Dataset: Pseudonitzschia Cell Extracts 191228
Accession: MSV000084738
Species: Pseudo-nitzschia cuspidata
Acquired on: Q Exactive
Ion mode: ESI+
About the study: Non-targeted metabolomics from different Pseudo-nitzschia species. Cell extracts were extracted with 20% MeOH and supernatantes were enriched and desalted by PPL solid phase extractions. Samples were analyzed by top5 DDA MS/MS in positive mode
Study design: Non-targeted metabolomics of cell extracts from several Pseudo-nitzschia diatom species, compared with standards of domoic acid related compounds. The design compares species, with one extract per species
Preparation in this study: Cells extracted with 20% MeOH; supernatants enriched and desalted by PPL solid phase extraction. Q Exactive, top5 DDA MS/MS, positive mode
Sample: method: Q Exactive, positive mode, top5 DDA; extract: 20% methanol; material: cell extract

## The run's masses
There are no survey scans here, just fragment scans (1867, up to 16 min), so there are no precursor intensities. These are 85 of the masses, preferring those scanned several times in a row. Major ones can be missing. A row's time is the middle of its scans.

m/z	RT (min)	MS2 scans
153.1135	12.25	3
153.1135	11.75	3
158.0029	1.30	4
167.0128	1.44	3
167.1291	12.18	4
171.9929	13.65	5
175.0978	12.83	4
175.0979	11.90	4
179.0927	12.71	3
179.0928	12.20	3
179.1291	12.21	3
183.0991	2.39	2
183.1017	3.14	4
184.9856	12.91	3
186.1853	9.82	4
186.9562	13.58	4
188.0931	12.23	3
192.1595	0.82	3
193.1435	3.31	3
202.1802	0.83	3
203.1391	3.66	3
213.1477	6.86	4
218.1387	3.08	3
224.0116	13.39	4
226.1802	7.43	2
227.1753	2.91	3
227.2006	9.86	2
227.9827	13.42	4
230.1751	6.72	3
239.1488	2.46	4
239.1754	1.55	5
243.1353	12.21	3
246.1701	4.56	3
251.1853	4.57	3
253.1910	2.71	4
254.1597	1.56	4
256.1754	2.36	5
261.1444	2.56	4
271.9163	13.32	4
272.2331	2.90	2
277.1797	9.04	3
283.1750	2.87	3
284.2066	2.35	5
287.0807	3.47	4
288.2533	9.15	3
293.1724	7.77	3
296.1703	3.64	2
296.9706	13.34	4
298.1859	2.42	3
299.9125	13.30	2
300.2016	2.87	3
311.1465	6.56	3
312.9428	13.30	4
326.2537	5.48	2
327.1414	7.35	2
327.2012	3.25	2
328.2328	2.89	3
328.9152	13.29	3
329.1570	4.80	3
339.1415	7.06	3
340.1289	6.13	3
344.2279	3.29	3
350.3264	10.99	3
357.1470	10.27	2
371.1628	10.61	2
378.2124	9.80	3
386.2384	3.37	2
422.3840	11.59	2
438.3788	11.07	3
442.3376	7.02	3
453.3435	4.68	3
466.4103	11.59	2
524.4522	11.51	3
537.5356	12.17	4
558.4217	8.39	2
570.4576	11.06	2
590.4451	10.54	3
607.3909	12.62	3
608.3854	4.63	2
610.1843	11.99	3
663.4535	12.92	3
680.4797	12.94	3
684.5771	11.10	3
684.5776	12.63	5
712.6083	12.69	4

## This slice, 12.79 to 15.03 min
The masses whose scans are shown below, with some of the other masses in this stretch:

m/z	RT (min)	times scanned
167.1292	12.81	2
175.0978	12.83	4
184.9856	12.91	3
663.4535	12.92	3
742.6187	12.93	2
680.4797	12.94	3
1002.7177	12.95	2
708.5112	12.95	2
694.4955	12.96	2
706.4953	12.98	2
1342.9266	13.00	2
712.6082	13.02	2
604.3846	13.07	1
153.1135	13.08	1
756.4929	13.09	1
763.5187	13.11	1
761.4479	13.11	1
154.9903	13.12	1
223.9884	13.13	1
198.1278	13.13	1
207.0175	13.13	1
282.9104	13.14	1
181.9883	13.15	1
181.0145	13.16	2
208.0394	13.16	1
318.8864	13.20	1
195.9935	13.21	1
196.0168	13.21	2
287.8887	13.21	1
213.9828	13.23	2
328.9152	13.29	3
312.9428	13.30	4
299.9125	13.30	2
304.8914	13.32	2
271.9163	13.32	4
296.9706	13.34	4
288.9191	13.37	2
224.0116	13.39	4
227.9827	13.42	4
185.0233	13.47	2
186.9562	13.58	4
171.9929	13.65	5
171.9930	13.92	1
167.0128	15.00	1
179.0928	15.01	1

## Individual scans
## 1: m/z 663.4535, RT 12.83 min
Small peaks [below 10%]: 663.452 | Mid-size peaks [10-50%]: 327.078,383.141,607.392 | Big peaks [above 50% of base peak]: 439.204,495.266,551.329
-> Putatively Tris(2,4-di-tert-butylphenyl)phosphate (C42H63O4P, [M+H]+): CC(C)(C)c1ccc(OP(=O)(Oc2ccc(C(C)(C)C)cc2C(C)(C)C)Oc2ccc(C(C)(C)C)cc2C(C)(C)C)c(C(C)(C)C)c1.
Assigned peaks:
- m/z 383.141 C22H24O4P+
- m/z 439.204 C26H32O4P+
- m/z 495.266 C30H40O4P+
- m/z 551.329 C34H48O4P+
- m/z 607.392 C38H56O4P+
- m/z 663.452 C42H64O4P+ precursor

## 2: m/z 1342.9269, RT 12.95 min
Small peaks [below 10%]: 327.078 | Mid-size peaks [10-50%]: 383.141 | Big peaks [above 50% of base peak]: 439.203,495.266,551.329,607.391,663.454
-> Elutes with scan 1, and together they fit one molecule, C42H63O4P, as [M+H]+ there and [2M+NH4]+ here. The ion is then C84H130NO8P2+.

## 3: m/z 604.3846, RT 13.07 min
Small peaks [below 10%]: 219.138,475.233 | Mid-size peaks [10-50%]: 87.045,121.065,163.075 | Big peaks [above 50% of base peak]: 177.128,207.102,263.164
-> [M+NH4]+ of C34H50O8, probably Cc1cc(CCC(=O)OCCOCCOCCOC(=O)CCc2cc(C)c(O)c(C(C)(C)C)c2)cc(C(C)(C)C)c1O. (p = 0.85).
Ranked candidates for C34H50O8 [M+NH4]+:
- Cc1cc(CCC(=O)OCCOCCOCCOC(=O)CCc2cc(C)c(O)c(C(C)(C)C)c2)cc(C(C)(C)C)c1O: 0.85
- something else: 0.15
Assigned peaks:
- m/z 87.045 C4H7O2+
- m/z 121.065 C8H9O+
- m/z 163.075 C10H11O2+
- m/z 177.128 C12H17O+ (piece *Cc1cc(C)c(O)c(C(C)(C)C)c1)
- m/z 207.102 C12H15O3+
- m/z 219.138 C14H19O2+ (piece *C(=O)CCc1cc(C)c(O)c(C(C)(C)C)c1)
- m/z 263.164 C16H23O3+ (piece *CCOC(=O)CCc1cc(C)c(O)c(C(C)(C)C)c1)

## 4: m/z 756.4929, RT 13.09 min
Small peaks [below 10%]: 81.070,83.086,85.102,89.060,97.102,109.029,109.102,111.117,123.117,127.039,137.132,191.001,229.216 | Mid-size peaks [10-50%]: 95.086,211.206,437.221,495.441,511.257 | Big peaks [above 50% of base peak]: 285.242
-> [M+NH4]+ of SQDG 14:0_14:0, C37H70O12S (rule-based lipid annotation). The spectrum gives chain length, not branching or attachment site.
Assigned peaks:
- m/z 81.070 C6H9+
- m/z 85.102 C6H13+
- m/z 95.086 C7H11+
- m/z 97.102 C7H13+
- m/z 109.102 C8H13+
- m/z 111.117 C8H15+
- m/z 123.117 C9H15+
- m/z 191.001 C6H7O5S+
- m/z 211.206 C14H27O+
- m/z 229.216 C14H29O2+
- m/z 285.242 C17H33O3+
- m/z 437.221 C20H37O8S+
- m/z 495.441 C31H59O4+
- m/z 511.257 C23H43O10S+

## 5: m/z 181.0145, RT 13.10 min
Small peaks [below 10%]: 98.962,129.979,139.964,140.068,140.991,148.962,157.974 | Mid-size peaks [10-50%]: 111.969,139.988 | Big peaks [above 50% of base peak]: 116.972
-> Likely inorganic or metal-containing ion. (p = 0.80)

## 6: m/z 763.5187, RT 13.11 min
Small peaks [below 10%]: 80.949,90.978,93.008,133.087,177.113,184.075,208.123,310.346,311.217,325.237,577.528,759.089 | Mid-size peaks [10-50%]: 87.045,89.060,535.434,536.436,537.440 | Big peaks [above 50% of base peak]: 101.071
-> Fragments with one fitting formula: 133.087 C6H13O3+, 101.071 C4H9N2O+, 89.060 C4H9O2+, 87.045 C4H7O2+. Often a marker: 89.060 (polyethylene glycol unit); isomers are possible.

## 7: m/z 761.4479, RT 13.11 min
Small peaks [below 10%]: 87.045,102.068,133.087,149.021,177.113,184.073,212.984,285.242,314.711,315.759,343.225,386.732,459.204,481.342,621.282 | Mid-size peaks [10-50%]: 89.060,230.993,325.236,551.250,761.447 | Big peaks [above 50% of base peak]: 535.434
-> Appears at about the same time as scan 4, and together they fit one molecule, C37H70O12S, as [M+NH4]+ there and [M+Na]+ here. Probably SQDG 28:0, C37H70O12S, as [M+Na]+. This ion alone may not settle the call. (p = 0.83).
Assigned peaks:
- m/z 89.060 C4H9O2+
- m/z 133.087 C6H13O3+
- m/z 177.113 C8H17O4+
- m/z 325.236 C17H34NaO4+
- m/z 459.204 C20H36NaO8S+
- m/z 551.250 C23H44NaO11S+
- m/z 761.447 C37H70NaO12S+ precursor

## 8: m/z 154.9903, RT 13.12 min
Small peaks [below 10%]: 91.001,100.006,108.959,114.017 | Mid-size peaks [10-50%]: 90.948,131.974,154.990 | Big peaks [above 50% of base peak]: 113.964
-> Likely inorganic or metal-containing ion. (p = 0.80)

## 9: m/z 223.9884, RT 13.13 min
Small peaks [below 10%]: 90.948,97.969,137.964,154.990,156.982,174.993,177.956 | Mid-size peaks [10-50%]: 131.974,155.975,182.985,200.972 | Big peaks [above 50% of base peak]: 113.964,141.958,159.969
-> Likely inorganic or metal-containing ion. (p = 0.80)

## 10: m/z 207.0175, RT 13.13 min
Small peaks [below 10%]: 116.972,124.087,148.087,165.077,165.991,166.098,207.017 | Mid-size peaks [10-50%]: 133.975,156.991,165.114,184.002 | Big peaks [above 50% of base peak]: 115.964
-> Unassigned.

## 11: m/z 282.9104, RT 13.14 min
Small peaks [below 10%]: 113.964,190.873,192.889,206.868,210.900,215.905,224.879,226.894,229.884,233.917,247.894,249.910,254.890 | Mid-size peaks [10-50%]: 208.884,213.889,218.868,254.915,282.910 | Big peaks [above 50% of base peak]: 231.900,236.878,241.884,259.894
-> Likely inorganic or metal-containing ion. (p = 0.80)

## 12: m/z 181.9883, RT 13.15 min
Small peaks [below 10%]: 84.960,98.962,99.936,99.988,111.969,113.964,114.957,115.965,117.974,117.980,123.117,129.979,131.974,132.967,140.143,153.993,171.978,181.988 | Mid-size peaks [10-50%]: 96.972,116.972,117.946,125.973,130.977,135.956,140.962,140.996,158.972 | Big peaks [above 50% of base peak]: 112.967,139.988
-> Likely inorganic or metal-containing ion. (p = 0.80)

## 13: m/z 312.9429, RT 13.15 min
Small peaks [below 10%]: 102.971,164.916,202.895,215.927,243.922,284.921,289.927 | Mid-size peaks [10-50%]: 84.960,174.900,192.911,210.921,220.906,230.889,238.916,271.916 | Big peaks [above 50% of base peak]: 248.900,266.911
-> Likely inorganic or metal-containing ion. (p = 0.80)

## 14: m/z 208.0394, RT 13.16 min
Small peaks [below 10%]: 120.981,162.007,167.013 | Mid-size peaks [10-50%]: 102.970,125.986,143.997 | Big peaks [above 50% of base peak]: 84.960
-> Probably not a sample metabolite as such: calcium adduct ion, CaC7H10N3O2+. (p = 0.80)

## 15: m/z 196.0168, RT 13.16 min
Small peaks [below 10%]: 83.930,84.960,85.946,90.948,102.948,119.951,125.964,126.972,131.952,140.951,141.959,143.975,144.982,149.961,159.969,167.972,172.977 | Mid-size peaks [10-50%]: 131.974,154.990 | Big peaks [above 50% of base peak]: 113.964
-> Probably not a sample metabolite as such: iron adduct ion, FeC6H10N3O+. (p = 0.83)

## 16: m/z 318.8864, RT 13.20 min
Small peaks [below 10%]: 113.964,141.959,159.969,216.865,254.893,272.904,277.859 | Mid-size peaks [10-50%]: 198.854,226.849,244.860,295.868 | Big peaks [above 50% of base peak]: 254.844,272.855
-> Likely inorganic or metal-containing ion. (p = 0.80)

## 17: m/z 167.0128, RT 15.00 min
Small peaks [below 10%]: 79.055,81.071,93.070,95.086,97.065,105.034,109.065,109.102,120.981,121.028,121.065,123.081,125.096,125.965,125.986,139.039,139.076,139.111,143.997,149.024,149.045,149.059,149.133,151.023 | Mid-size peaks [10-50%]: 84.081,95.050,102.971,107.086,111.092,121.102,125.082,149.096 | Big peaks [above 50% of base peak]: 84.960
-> Not annotated.

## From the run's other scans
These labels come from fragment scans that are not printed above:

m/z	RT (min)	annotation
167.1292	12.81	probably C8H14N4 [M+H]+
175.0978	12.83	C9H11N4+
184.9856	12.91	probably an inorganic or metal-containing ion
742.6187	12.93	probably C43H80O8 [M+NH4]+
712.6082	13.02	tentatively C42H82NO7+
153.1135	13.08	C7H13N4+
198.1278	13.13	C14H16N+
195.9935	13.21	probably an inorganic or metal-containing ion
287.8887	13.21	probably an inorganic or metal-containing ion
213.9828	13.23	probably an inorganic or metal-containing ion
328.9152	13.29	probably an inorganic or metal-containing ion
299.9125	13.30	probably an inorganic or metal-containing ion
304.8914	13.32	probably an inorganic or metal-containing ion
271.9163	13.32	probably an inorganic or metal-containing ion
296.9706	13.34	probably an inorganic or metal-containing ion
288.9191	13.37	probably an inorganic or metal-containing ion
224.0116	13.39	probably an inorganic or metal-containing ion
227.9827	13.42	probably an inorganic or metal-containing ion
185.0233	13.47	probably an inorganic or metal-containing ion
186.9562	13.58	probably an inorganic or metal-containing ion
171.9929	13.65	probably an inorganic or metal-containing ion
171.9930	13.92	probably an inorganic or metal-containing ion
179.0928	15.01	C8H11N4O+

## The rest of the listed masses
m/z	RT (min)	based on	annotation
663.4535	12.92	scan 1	putatively Tris(2,4-di-tert-butylphenyl)phosphate, C42H63O4P [M+H]+, usually a lab contaminant
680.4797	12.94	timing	probably [M+NH4]+ of the molecule that gives 663.4535 (putatively Tris(2,4-di-tert-butylphenyl)phosphate), usually a lab contaminant
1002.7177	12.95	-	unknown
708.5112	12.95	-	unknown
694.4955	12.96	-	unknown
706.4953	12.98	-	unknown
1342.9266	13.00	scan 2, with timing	probably [2M+NH4]+ of the molecule that gives 663.4535 (putatively Tris(2,4-di-tert-butylphenyl)phosphate), usually a lab contaminant
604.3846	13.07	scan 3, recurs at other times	likely Cc1cc(CCC(=O)OCCOCCOCCOC(=O)CCc2cc(C)c(O)c(C(C)(C)C)c2)cc(C(C)(C)C)c1O, C34H50O8 [M+NH4]+, usually a lab contaminant (perhaps background, or a peak's tail)
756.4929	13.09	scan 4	SQDG 14:0_14:0, C37H70O12S [M+NH4]+
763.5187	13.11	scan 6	unknown
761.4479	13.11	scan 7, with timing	probably [M+Na]+ of the molecule that gives 756.4929 (SQDG 14:0_14:0)
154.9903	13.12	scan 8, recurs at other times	probably an inorganic or metal-containing ion (perhaps background, or a peak's tail)
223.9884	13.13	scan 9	probably an inorganic or metal-containing ion
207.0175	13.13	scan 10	unknown
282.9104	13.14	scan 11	probably an inorganic or metal-containing ion
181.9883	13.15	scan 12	probably an inorganic or metal-containing ion
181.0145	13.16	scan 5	probably an inorganic or metal-containing ion
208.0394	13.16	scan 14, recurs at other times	probably a calcium adduct ion (perhaps background, or a peak's tail)
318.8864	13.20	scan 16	probably an inorganic or metal-containing ion
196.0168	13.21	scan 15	probably an iron adduct ion
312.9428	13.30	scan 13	probably an inorganic or metal-containing ion
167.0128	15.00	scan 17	unknown

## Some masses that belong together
- At 12.92 min, 3 masses probably come from one molecule, putatively Tris(2,4-di-tert-butylphenyl)phosphate (C42H63O4P), usually a lab contaminant: 663.4535 [M+H]+, 680.4797 [M+NH4]+ and 1342.9266 [2M+NH4]+.
- At 13.09 min, 2 masses probably come from one molecule, SQDG 14:0_14:0 (C37H70O12S): 756.4929 [M+NH4]+ and 761.4479 [M+Na]+.